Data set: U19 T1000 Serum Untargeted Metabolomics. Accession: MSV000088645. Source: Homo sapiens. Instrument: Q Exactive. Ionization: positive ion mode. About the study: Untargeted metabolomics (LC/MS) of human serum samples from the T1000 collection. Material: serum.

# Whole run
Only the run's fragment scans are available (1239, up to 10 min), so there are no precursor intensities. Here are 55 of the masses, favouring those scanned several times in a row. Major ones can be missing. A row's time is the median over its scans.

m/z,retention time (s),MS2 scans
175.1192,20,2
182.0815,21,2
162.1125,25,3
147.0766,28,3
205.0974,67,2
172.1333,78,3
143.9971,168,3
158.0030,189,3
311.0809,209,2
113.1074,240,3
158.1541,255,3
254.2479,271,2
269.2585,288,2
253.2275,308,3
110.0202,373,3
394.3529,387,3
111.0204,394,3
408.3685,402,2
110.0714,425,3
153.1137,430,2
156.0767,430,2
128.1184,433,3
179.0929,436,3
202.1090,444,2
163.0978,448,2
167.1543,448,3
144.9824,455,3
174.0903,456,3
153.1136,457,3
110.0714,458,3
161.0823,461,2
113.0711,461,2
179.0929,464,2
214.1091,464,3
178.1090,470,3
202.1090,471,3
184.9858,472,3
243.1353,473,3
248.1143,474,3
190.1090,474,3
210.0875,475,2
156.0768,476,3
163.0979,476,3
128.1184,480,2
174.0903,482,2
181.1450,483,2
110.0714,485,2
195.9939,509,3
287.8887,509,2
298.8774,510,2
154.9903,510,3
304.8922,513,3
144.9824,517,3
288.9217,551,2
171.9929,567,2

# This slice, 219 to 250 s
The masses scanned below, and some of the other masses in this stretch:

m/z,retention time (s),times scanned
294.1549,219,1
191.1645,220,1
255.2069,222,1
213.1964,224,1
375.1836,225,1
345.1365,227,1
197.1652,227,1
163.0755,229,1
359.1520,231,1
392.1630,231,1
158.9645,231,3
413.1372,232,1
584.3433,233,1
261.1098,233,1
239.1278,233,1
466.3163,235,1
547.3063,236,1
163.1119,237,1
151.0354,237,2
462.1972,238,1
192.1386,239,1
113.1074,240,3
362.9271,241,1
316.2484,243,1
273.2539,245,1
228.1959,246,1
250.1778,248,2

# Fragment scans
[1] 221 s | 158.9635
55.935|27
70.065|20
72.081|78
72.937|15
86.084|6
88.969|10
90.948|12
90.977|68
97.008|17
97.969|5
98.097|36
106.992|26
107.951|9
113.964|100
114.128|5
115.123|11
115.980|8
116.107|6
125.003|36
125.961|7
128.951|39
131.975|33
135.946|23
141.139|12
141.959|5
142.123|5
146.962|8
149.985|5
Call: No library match. No confident formula.

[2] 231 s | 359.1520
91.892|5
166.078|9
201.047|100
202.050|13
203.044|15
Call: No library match. Candidate ion formulas, none certain: C20H24ClN2O2+, score 0.91.

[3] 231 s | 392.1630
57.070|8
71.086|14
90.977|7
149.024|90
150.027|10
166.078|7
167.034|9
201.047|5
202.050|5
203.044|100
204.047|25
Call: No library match. No confident formula. By mass alone: 71.086 C5H11+, 57.070 C4H9+.

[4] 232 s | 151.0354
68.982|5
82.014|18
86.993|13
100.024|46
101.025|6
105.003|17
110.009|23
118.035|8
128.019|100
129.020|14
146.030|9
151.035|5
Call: Reads as magnesium adduct ion (MgC5H7N2O2+). (p = 0.79)

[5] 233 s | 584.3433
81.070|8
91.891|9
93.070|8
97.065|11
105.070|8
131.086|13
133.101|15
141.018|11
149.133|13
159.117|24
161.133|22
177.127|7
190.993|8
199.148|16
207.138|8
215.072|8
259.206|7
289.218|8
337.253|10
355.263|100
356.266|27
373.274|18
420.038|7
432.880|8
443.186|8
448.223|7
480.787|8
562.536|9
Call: Likely formula C30H46O10 ([M+NH4]+, ion C30H50NO10+). (p = 0.89).
Fragment ions:
- 81.070: C6H9+
- 93.070: C7H9+
- 97.065: C6H9O+
- 105.070: C8H9+
- 131.086: C10H11+
- 133.101: C10H13+
- 141.018: C6H5O4+
- 149.133: C11H17+
- 159.117: C12H15+
- 161.133: C12H17+
- 177.127: C12H17O+
- 199.148: C15H19+
- 207.138: C13H19O2+
- 259.206: C18H27O+
- 355.263: C24H35O2+
- 373.274: C24H37O3+

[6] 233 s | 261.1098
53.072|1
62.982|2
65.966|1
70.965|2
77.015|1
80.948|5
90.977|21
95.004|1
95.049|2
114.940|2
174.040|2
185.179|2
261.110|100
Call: Composition C13H18NaO4+; not identified further. Another ion of the same compound would help confirm this.

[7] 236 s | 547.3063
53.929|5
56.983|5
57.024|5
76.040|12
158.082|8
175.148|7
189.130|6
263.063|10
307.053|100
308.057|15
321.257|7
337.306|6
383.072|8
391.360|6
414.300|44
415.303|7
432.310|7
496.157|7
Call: Ion formula probably C26H47N2O8S+. This scan alone may not settle the call. Much of the strong signal is not assigned to this ion.

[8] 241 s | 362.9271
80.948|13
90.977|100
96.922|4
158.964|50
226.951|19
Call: Reads as salt cluster ion. (p = 0.94)

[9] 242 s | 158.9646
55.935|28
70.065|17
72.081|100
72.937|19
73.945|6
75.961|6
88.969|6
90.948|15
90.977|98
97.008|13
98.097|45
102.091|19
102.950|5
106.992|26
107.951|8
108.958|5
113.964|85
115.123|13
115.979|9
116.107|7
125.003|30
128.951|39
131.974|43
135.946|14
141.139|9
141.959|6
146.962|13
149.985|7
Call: Reads as salt cluster ion. This scan alone may not settle the call. (p = 0.78)

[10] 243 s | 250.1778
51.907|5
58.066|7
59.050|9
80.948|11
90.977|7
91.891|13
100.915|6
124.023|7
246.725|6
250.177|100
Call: Composition C13H25NNaO2+; not identified further. Another ion of the same compound would help confirm this.

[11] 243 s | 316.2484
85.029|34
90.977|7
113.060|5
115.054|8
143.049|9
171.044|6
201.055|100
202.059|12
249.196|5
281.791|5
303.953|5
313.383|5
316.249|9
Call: Composition C17H34NO4+; not identified further. Much of the strong signal is not assigned to this ion.

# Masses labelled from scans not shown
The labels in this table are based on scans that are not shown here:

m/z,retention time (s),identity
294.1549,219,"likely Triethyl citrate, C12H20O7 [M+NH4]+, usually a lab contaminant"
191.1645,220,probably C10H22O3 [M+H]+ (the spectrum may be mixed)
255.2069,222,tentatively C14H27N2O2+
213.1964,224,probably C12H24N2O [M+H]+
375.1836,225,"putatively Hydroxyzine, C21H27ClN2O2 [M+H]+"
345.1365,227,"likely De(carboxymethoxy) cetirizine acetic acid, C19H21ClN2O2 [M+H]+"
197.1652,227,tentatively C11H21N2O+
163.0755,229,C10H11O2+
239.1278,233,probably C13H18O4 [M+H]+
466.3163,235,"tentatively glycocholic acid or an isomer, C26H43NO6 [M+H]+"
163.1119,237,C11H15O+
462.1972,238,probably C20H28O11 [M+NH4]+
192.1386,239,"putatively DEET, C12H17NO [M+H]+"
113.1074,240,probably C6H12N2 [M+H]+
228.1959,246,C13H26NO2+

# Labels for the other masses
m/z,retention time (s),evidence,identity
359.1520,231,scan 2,unassigned
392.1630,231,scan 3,unassigned
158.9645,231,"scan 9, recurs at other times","probably a salt cluster ion (perhaps background, or a peak's tail)"
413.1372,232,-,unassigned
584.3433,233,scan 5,probably C30H46O10 [M+NH4]+
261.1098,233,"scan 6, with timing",probably [M+Na]+ of the molecule that gives 239.1278 (C13H18O4)
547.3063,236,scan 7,tentatively C26H47N2O8S+ (the spectrum may be mixed)
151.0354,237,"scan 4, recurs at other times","probably a magnesium adduct ion (perhaps background, or a peak's tail)"
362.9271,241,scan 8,probably a salt cluster ion
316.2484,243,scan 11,probably C17H34NO4+ (the spectrum may be mixed)
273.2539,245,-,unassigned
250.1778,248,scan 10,probably C13H25NNaO2+

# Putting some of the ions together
- At 233 s, 2 masses probably come from one molecule, C13H18O4: 239.1278 [M+H]+ and 261.1098 [M+Na]+.